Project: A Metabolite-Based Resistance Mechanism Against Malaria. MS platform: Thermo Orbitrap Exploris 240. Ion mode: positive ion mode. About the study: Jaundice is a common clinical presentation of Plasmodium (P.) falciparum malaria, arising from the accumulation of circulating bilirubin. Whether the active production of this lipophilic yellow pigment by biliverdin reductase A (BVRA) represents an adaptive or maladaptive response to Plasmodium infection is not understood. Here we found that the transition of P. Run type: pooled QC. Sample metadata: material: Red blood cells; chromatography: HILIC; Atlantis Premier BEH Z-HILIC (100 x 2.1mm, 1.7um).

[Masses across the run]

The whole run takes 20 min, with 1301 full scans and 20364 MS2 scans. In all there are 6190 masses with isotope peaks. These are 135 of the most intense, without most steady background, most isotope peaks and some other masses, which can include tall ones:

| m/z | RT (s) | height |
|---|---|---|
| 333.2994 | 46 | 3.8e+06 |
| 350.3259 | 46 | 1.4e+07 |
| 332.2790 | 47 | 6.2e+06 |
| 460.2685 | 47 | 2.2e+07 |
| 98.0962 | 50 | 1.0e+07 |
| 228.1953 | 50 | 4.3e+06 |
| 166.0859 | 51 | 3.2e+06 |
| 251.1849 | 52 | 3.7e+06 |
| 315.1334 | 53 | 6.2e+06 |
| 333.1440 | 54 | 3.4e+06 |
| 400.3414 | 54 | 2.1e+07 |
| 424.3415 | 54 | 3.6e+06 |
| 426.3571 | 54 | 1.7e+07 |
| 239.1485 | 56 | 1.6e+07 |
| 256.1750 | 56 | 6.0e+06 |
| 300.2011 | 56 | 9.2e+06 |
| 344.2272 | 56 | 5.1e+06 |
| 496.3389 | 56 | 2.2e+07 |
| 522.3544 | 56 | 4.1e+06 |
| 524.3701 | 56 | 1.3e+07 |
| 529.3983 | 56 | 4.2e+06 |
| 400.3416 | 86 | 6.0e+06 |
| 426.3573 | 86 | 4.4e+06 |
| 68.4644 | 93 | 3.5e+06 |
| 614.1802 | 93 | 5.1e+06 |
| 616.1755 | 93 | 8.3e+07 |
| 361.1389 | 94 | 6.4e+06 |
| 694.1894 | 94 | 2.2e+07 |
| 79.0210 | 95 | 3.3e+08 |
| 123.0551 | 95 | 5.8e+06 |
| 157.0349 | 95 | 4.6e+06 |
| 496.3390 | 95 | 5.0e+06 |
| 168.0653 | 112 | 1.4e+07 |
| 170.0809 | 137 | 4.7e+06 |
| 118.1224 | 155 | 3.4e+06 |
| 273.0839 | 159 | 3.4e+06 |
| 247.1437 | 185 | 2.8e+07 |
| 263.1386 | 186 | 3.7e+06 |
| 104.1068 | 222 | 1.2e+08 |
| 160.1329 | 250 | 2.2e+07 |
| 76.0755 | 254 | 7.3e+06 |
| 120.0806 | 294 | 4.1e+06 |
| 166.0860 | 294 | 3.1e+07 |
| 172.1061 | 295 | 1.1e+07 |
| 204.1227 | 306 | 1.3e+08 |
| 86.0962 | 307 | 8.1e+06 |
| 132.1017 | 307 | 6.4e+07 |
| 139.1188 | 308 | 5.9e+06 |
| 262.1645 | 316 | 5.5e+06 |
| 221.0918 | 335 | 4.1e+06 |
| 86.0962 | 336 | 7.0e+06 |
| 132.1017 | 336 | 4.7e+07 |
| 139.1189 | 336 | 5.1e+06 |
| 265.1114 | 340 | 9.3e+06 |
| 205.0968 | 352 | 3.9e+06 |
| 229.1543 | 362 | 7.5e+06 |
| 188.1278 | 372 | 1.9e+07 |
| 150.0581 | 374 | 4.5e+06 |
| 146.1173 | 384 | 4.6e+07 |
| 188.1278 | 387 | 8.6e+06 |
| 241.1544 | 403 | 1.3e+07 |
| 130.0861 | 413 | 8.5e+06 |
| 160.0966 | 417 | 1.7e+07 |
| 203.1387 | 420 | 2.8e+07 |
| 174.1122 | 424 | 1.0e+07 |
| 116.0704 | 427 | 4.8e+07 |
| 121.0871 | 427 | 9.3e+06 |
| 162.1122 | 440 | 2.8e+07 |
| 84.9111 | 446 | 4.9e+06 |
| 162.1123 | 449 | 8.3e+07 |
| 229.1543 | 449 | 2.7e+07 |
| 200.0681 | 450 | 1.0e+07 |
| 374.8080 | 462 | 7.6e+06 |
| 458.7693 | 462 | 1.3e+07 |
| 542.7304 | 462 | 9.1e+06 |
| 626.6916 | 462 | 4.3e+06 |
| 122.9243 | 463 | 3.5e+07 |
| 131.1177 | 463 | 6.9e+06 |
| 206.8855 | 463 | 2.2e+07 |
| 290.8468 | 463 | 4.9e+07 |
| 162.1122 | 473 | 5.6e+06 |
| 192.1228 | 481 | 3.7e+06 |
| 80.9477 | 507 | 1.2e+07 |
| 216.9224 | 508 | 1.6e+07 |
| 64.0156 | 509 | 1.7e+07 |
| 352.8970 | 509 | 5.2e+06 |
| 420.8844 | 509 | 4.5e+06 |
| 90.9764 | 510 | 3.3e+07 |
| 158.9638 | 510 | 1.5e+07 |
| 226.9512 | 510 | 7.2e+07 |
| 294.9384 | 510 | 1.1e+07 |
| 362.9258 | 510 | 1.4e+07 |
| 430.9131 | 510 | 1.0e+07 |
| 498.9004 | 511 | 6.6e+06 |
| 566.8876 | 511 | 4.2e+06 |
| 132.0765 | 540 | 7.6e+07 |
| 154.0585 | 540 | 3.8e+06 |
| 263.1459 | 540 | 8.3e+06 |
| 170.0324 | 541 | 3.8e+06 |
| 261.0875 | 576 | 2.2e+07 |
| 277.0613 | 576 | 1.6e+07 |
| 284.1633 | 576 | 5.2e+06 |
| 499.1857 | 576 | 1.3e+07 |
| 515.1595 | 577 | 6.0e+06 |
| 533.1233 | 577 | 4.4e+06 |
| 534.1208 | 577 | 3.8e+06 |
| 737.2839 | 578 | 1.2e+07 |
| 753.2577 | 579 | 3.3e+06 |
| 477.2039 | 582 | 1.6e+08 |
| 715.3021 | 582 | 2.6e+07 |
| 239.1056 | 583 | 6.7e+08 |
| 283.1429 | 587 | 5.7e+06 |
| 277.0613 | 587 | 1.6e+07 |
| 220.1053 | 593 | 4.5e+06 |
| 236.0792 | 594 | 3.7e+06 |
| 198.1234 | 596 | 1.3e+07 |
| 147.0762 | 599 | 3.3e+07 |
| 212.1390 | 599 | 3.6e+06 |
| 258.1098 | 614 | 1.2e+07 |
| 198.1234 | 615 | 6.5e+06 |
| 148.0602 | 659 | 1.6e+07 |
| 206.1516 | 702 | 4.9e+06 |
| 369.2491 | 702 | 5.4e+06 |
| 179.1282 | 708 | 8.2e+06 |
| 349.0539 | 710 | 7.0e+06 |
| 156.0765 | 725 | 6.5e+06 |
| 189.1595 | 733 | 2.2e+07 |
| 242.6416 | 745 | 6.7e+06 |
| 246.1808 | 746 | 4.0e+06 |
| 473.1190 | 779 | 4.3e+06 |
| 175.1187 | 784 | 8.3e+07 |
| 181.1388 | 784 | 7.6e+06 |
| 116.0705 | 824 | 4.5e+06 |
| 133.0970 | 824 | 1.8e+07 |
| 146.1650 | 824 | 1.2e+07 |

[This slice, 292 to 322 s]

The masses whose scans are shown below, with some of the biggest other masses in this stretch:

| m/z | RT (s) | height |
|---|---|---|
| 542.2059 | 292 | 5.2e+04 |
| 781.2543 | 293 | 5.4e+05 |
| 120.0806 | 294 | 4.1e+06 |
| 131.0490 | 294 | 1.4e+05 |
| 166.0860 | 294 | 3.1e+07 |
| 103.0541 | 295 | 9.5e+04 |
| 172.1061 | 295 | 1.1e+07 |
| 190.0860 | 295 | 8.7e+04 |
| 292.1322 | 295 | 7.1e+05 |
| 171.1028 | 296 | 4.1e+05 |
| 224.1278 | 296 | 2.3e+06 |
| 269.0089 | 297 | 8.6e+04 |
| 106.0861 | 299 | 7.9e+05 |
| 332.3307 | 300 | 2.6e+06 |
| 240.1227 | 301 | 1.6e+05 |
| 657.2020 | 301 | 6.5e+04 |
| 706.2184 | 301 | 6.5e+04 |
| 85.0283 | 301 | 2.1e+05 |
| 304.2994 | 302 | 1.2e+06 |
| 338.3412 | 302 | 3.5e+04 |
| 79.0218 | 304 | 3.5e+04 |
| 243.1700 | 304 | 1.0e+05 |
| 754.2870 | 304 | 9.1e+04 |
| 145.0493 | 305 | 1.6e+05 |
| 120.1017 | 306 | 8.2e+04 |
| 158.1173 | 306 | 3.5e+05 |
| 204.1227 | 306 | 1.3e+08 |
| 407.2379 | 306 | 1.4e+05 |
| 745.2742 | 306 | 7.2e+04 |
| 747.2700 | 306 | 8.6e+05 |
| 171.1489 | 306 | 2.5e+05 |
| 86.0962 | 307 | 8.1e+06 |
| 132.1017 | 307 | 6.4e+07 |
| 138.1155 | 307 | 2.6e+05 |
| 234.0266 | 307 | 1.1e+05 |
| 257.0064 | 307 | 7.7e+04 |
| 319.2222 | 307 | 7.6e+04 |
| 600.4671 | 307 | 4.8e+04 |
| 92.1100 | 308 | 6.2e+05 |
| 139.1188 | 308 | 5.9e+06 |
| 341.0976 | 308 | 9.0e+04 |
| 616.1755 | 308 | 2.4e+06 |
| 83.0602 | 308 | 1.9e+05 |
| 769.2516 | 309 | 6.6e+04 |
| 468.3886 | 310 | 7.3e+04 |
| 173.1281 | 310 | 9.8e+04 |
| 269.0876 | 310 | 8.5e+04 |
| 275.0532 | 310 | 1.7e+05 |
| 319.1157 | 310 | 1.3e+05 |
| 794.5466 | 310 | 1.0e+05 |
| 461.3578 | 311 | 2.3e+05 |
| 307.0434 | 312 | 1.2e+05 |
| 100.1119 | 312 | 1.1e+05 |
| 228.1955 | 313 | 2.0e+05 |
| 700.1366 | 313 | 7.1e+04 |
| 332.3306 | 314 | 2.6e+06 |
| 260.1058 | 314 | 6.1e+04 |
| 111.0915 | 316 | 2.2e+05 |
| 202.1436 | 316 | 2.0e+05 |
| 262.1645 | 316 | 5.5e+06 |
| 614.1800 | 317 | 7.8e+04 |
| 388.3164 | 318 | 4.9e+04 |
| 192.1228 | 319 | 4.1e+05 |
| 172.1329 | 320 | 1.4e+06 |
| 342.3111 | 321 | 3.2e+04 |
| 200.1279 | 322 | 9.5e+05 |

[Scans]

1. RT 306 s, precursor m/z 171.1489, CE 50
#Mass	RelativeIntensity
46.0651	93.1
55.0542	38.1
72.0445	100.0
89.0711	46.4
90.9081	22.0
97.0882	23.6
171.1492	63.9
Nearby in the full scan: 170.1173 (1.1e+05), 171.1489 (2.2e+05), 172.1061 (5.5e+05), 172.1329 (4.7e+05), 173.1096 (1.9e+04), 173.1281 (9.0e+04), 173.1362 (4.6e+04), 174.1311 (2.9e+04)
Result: Best structure, with high confidence: 3-Cyclohexyl-1,1-dimethylurea, CN(C)C(=O)NC1CCCCC1 (C9H18N2O, [M+H]+). Likely class: Organic carbonic acids and derivatives.
Annotated peaks: m/z 46.0651 C2H8N+ (C7H11NO lost); m/z 55.0542 C4H7+ (C5H12N2O lost); m/z 72.0445 C3H6NO+ (C6H13N lost); m/z 89.0711 C3H9N2O+ (C6H10 lost); m/z 171.1492 C9H19N2O+ (precursor)
Ranked candidates for C9H18N2O [M+H]+: 3-Cyclohexyl-1,1-dimethylurea, CN(C)C(=O)NC1CCCCC1, p=0.90; not listed, p=0.10

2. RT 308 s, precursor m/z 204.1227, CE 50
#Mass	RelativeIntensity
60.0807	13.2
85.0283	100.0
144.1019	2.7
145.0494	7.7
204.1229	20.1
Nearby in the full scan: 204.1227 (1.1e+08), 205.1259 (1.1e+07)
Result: Ion formula C9H18NO4+; adduct and structure open.
Annotated peaks: m/z 60.0807 C3H10N+ (C6H8O4 lost); m/z 85.0283 C4H5O2+ (C5H13NO2 lost); m/z 145.0494 C6H9O4+ (C3H9N lost); m/z 204.1229 C9H18NO4+ (precursor)

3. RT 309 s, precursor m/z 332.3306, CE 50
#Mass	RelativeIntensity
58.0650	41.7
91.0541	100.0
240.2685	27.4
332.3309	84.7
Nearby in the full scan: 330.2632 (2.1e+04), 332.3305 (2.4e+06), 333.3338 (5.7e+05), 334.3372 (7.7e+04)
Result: Benzyl-dimethyl-tetradecylammonium, CCCCCCCCCCCCCC[N+](C)(C)Cc1ccccc1 or a close isomer (C23H42N, [M]+). Likely class: Benzene and substituted derivatives.
Annotated peaks: m/z 58.0650 C3H8N+; m/z 91.0541 C7H7+; m/z 240.2685 C16H34N+ (C7H8 lost); m/z 332.3309 C23H42N+ (precursor)

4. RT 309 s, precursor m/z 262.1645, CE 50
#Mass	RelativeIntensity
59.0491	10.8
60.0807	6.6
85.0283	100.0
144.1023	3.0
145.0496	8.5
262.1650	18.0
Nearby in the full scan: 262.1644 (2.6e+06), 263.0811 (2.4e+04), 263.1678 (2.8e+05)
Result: Fragments are those of a acylcarnitine. Mass fits CAR 5:0;O, C12H23NO5, as [M+H]+.
Annotated peaks: m/z 59.0491 C3H7O+; m/z 60.0807 C3H10N+; m/z 85.0283 C4H5O2+ (C8H19NO3 lost); m/z 145.0496 C6H9O4+ (C6H15NO lost); m/z 262.1650 C12H24NO5+ (precursor)

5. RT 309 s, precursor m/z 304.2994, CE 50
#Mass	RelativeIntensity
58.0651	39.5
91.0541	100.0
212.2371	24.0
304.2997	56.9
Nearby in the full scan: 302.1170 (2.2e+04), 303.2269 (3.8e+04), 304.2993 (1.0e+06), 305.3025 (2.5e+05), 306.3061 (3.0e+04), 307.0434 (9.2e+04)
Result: Ion formula C21H38N+; adduct and structure open.
Annotated peaks: m/z 58.0651 C3H8N+; m/z 91.0541 C7H7+; m/z 212.2371 C14H30N+ (C7H8 lost); m/z 304.2997 C21H38N+ (precursor)

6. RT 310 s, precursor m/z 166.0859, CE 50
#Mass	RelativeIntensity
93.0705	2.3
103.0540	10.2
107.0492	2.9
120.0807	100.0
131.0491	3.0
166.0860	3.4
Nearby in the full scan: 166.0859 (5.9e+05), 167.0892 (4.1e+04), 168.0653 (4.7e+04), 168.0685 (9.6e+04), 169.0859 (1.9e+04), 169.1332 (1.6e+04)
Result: Putatively Phenylalanine (C9H11NO2, [M+H]+): C(N)(Cc1ccccc1)C(=O)O A positional isomer or stereoisomer could give the same spectrum.
Annotated peaks: m/z 93.0705 C7H9+ (C2H3NO2 lost); m/z 103.0540 C8H7+ (CH5NO2 lost); m/z 107.0492 C7H7O+ (C2H5NO lost); m/z 120.0807 C8H10N+ (CH2O2 lost); m/z 131.0491 C9H7O+ (H2O + NH3 lost); m/z 166.0860 C9H12NO2+ (precursor)

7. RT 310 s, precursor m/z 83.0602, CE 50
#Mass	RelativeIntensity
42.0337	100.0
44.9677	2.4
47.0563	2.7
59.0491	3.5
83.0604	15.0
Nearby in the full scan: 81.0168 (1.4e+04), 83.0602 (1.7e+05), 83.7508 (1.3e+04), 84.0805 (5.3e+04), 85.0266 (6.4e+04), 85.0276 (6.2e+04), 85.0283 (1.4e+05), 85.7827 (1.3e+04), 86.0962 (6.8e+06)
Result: Ion formula C4H7N2+; adduct and structure open.
Annotated peaks: m/z 42.0337 C2H4N+ (C2H3N lost); m/z 83.0604 C4H7N2+ (precursor)

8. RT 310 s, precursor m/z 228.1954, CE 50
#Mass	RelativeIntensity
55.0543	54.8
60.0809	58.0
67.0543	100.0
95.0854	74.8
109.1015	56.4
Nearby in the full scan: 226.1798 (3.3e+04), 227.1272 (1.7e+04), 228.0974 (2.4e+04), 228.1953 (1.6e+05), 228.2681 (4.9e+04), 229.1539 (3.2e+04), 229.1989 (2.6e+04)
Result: Ion formula C13H26NO2+; adduct and structure open.
Annotated peaks: m/z 55.0543 C4H7+ (C9H19NO2 lost); m/z 60.0809 C3H10N+ (C10H16O2 lost); m/z 67.0543 C5H7+ (C8H19NO2 lost); m/z 95.0854 C7H11+ (C6H15NO2 lost); m/z 109.1015 C8H13+ (C5H13NO2 lost)

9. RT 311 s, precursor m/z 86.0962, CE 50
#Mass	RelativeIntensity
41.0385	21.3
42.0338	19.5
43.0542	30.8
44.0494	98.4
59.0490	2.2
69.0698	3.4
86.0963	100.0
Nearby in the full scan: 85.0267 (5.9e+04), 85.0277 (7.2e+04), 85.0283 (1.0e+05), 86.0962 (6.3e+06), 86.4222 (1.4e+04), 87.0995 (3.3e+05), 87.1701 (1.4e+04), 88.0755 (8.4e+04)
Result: Ion formula C5H12N+; adduct and structure open. May be an in-source fragment.
Annotated peaks: m/z 41.0385 C3H5+ (C2H7N lost); m/z 42.0338 C2H4N+ (C3H8 lost); m/z 43.0542 C3H7+ (C2H5N lost); m/z 44.0494 C2H6N+ (C3H6 lost); m/z 86.0963 C5H12N+ (precursor)

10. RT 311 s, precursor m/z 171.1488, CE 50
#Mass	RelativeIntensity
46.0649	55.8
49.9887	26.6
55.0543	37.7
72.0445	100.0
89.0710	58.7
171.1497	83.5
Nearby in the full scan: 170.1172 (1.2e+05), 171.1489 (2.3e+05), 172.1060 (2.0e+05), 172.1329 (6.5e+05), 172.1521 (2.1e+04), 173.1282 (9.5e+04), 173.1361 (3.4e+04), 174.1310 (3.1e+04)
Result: Ion C9H19N2O+, likely [M+H]+ of C9H18N2O; structure open. Likely class: Organic carbonic acids and derivatives.
Annotated peaks: m/z 46.0649 C2H8N+ (C7H11NO lost); m/z 55.0543 C4H7+ (C5H12N2O lost); m/z 72.0445 C3H6NO+ (C6H13N lost); m/z 89.0710 C3H9N2O+ (C6H10 lost); m/z 171.1497 C9H19N2O+ (precursor)
Ranked candidates for C9H18N2O [M+H]+: 3-Cyclohexyl-1,1-dimethylurea, CN(C)C(=O)NC1CCCCC1, p=0.11; not listed, p=0.89

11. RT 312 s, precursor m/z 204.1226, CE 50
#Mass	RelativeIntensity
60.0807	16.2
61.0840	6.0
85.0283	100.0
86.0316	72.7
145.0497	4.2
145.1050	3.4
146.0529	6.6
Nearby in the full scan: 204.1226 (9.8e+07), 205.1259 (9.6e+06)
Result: Ion formula C9H18NO4+; adduct and structure open. Likely class: Fatty Acyls.
Annotated peaks: m/z 60.0807 C3H10N+ (C6H8O4 lost); m/z 85.0283 C4H5O2+ (C5H13NO2 lost); m/z 145.0497 C6H9O4+ (C3H9N lost)

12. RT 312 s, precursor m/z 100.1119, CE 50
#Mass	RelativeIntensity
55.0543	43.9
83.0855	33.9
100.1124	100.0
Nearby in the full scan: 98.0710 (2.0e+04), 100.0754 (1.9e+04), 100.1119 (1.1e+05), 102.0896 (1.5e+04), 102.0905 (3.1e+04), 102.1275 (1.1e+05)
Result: Ion formula C6H14N+; adduct and structure open.
Annotated peaks: m/z 55.0543 C4H7+ (C2H7N lost); m/z 83.0855 C6H11+ (NH3 lost); m/z 100.1124 C6H14N+ (precursor)

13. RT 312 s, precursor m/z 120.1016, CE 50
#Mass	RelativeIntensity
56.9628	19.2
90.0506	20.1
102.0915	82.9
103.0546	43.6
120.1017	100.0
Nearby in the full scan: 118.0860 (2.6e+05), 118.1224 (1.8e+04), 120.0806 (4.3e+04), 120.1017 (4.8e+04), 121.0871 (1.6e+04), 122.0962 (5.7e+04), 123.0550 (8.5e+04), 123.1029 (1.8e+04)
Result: Ion formula C5H14NO2+; adduct and structure open.
Annotated peaks: m/z 102.0915 C5H12NO+ (H2O lost); m/z 120.1017 C5H14NO2+ (precursor)

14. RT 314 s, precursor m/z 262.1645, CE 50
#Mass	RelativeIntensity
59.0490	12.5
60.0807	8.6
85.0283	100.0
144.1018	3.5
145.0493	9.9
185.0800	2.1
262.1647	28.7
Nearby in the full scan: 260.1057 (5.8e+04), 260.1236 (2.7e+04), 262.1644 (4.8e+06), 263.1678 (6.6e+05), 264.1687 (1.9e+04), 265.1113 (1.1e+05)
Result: Lipid: CAR 5:0;O (C12H23NO5, [M+H]+).
Annotated peaks: m/z 59.0490 C3H7O+; m/z 60.0807 C3H10N+; m/z 85.0283 C4H5O2+ (C8H19NO3 lost); m/z 145.0493 C6H9O4+ (C6H15NO lost); m/z 262.1647 C12H24NO5+ (precursor)

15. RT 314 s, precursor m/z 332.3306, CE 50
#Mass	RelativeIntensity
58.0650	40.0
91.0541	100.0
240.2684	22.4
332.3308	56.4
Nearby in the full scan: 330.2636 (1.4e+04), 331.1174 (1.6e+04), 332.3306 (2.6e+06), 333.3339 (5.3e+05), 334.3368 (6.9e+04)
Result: Benzyl-dimethyl-tetradecylammonium, CCCCCCCCCCCCCC[N+](C)(C)Cc1ccccc1 or a close isomer (C23H42N, [M]+).
Annotated peaks: m/z 58.0650 C3H8N+; m/z 91.0541 C7H7+; m/z 240.2684 C16H34N+ (C7H8 lost); m/z 332.3308 C23H42N+ (precursor)

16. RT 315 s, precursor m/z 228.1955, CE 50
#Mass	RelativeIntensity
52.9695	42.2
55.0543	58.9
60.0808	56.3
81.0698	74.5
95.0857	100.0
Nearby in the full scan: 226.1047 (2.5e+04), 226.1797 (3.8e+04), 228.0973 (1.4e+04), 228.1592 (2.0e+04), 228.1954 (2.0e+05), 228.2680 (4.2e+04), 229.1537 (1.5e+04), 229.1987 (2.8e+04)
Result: Ion formula C13H26NO2+; adduct and structure open.
Annotated peaks: m/z 55.0543 C4H7+ (C9H19NO2 lost); m/z 81.0698 C6H9+ (C7H17NO2 lost); m/z 95.0857 C7H11+ (C6H15NO2 lost)

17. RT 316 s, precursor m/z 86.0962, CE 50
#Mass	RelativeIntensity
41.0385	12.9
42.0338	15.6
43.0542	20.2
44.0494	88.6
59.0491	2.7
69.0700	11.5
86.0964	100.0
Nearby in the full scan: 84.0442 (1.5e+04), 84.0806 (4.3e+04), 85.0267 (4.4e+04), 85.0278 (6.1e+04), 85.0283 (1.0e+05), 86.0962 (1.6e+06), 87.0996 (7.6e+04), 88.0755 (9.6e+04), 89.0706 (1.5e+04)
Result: Ion formula C5H12N+; adduct and structure open. May be an in-source fragment.
Annotated peaks: m/z 41.0385 C3H5+ (C2H7N lost); m/z 42.0338 C2H4N+ (C3H8 lost); m/z 43.0542 C3H7+ (C2H5N lost); m/z 44.0494 C2H6N+ (C3H6 lost); m/z 69.0700 C5H9+ (NH3 lost); m/z 86.0964 C5H12N+ (precursor)

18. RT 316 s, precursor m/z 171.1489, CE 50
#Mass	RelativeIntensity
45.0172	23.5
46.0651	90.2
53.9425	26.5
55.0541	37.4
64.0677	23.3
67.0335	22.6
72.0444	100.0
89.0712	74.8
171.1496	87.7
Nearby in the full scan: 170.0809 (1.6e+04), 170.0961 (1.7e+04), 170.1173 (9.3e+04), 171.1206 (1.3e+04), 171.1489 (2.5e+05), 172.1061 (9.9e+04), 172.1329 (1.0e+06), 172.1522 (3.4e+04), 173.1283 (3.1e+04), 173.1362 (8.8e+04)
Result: [M+H]+ of C9H18N2O, probably 3-Cyclohexyl-1,1-dimethylurea, CN(C)C(=O)NC1CCCCC1. Likely class: Organic carbonic acids and derivatives.
Annotated peaks: m/z 46.0651 C2H8N+ (C7H11NO lost); m/z 55.0541 C4H7+ (C5H12N2O lost); m/z 72.0444 C3H6NO+ (C6H13N lost); m/z 89.0712 C3H9N2O+ (C6H10 lost); m/z 171.1496 C9H19N2O+ (precursor)
Ranked candidates for C9H18N2O [M+H]+: 3-Cyclohexyl-1,1-dimethylurea, CN(C)C(=O)NC1CCCCC1, p=0.89; not listed, p=0.11

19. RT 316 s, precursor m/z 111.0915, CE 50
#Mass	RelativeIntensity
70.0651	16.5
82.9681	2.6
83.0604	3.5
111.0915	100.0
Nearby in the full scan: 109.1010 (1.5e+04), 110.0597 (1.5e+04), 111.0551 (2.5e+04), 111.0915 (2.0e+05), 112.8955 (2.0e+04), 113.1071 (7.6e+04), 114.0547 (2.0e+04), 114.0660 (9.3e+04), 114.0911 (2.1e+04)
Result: Ion formula C6H11N2+; adduct and structure open.
Annotated peaks: m/z 70.0651 C4H8N+ (C2H3N lost); m/z 83.0604 C4H7N2+ (C2H4 lost); m/z 111.0915 C6H11N2+ (precursor)

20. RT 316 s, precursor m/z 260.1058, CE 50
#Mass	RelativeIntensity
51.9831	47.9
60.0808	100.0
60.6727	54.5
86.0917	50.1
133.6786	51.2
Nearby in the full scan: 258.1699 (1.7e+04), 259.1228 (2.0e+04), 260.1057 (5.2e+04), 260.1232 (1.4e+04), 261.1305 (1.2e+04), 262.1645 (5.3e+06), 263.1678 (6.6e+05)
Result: Ion formula probably C10H18N3O3S+. This scan alone may not settle the call. Some main peaks are unassigned, so the spectrum may be mixed.

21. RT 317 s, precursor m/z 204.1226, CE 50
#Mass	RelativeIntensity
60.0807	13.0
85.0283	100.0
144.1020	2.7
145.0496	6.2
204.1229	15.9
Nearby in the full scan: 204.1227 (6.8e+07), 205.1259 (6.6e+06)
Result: Ion formula C9H18NO4+; adduct and structure open. Likely class: Carboxylic acids and derivatives.
Annotated peaks: m/z 60.0807 C3H10N+ (C6H8O4 lost); m/z 85.0283 C4H5O2+ (C5H13NO2 lost); m/z 145.0496 C6H9O4+ (C3H9N lost); m/z 204.1229 C9H18NO4+ (precursor)

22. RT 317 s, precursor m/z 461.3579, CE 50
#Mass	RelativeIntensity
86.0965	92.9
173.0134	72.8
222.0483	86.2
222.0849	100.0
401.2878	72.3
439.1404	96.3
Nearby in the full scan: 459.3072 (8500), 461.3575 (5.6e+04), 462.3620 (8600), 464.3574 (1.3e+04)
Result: Ion formula C24H49N2O6+; adduct and structure open. This scan alone may not settle the call.

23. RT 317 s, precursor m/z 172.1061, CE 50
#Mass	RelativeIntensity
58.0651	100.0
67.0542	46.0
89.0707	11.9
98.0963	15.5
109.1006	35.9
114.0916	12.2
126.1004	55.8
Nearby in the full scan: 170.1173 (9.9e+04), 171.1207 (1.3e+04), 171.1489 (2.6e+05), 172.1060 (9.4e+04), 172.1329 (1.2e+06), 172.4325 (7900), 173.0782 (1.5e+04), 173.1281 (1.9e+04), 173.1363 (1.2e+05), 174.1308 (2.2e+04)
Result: Mass differences fit CH2O2 to 126.1004. The spectrum may be mixed.

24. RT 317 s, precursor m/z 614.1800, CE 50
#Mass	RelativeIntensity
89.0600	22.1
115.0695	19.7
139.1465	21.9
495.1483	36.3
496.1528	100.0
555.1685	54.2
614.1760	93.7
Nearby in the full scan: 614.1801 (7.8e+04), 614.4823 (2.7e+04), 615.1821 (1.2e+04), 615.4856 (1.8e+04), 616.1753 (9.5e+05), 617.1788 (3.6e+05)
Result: Ranked ion formulas (unconfirmed): C18H37N3O18P+ 0.25.

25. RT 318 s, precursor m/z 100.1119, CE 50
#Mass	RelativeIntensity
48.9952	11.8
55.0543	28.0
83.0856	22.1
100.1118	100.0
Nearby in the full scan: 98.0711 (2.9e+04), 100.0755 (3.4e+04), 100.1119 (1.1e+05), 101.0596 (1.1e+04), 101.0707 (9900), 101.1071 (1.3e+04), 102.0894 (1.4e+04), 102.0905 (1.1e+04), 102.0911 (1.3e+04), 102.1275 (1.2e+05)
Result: Ion formula C6H14N+; adduct and structure open.
Annotated peaks: m/z 55.0543 C4H7+ (C2H7N lost); m/z 83.0856 C6H11+ (NH3 lost); m/z 100.1118 C6H14N+ (precursor)

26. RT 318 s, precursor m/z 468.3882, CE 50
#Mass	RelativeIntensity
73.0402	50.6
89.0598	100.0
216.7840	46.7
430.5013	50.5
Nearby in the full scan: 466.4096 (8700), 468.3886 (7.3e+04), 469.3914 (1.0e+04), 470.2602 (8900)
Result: Ion formula probably C24H54NO7+. This scan alone may not settle the call. Some main peaks are unassigned, so the spectrum may be mixed.

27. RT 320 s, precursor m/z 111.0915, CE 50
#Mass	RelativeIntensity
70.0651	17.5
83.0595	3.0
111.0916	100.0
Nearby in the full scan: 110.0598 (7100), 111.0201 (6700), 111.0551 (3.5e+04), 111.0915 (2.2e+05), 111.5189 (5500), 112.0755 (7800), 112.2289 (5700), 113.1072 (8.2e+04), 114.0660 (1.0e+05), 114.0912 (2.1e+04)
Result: Ion formula C6H11N2+; adduct and structure open.
Annotated peaks: m/z 70.0651 C4H8N+ (C2H3N lost); m/z 83.0595 C4H7N2+ (C2H4 lost); m/z 111.0916 C6H11N2+ (precursor)

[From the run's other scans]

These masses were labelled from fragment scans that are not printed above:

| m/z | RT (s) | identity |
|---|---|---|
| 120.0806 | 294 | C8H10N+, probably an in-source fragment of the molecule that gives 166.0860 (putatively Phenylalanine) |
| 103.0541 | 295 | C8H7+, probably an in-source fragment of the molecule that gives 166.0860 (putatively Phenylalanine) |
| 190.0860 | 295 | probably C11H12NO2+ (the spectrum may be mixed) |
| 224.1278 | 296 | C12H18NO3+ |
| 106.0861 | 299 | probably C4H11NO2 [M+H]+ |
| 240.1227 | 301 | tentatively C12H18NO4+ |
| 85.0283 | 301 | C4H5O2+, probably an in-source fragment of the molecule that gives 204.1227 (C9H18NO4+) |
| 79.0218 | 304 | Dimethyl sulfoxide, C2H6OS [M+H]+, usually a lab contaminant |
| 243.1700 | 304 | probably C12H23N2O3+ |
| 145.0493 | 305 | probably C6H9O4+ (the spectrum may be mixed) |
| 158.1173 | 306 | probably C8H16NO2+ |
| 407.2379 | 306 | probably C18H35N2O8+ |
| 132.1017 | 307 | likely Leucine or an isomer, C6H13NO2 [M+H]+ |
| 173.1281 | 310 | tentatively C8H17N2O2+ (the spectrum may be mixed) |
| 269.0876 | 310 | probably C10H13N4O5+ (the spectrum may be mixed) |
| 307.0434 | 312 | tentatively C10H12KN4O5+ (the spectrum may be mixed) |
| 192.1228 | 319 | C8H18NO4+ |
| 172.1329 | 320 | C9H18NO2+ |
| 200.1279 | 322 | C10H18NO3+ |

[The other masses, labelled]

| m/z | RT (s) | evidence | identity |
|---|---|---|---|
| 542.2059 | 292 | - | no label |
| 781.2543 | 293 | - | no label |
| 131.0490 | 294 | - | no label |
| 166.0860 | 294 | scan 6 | putatively Phenylalanine, C9H11NO2 [M+H]+ |
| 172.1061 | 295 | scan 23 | no label |
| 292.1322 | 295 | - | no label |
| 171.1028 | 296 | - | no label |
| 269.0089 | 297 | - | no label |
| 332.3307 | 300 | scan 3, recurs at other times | Benzyl-dimethyl-tetradecylammonium or an isomer, C23H42N [M]+, usually a lab contaminant (perhaps background, or a peak's tail) |
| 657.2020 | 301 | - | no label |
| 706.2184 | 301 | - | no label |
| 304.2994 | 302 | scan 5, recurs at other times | C21H38N+ (perhaps background, or a peak's tail) |
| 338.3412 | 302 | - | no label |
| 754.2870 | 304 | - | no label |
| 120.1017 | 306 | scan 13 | C5H14NO2+ |
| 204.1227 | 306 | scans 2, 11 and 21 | C9H18NO4+ |
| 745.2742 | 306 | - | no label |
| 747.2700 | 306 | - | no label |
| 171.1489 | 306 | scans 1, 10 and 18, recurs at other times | 3-Cyclohexyl-1,1-dimethylurea, C9H18N2O [M+H]+ (perhaps background, or a peak's tail) |
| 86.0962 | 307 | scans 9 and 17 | C5H12N+ |
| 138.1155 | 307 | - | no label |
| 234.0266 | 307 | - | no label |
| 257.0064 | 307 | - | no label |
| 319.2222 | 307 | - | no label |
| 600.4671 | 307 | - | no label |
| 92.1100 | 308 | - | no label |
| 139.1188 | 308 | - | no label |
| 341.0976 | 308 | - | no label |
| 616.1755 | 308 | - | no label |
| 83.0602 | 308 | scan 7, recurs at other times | C4H7N2+ (perhaps background, or a peak's tail) |
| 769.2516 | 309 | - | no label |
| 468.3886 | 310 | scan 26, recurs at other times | tentatively C24H54NO7+ (the spectrum may be mixed) (perhaps background, or a peak's tail) |
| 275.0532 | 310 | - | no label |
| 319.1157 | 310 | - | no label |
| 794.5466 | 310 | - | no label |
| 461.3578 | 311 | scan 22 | probably C24H49N2O6+ |
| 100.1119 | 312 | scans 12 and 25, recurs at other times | C6H14N+ (perhaps background, or a peak's tail) |
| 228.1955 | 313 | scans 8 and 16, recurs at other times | C13H26NO2+ (perhaps background, or a peak's tail) |
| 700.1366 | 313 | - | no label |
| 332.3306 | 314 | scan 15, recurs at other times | Benzyl-dimethyl-tetradecylammonium or an isomer, C23H42N [M]+, usually a lab contaminant (perhaps background, or a peak's tail) |
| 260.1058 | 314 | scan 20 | tentatively C10H18N3O3S+ (the spectrum may be mixed) |
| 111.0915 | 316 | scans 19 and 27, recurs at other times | C6H11N2+ (perhaps background, or a peak's tail) |
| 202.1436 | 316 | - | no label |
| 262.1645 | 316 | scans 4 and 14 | CAR 5:0;O, C12H23NO5 [M+H]+ |
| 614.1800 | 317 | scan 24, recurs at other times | no label (perhaps background, or a peak's tail) |
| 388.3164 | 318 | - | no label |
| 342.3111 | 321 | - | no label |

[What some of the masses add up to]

- At 294 s, 3 masses probably come from one molecule, putatively Phenylalanine (C9H11NO2): 166.0860 [M+H]+, 103.0541 fragment and 120.0806 fragment.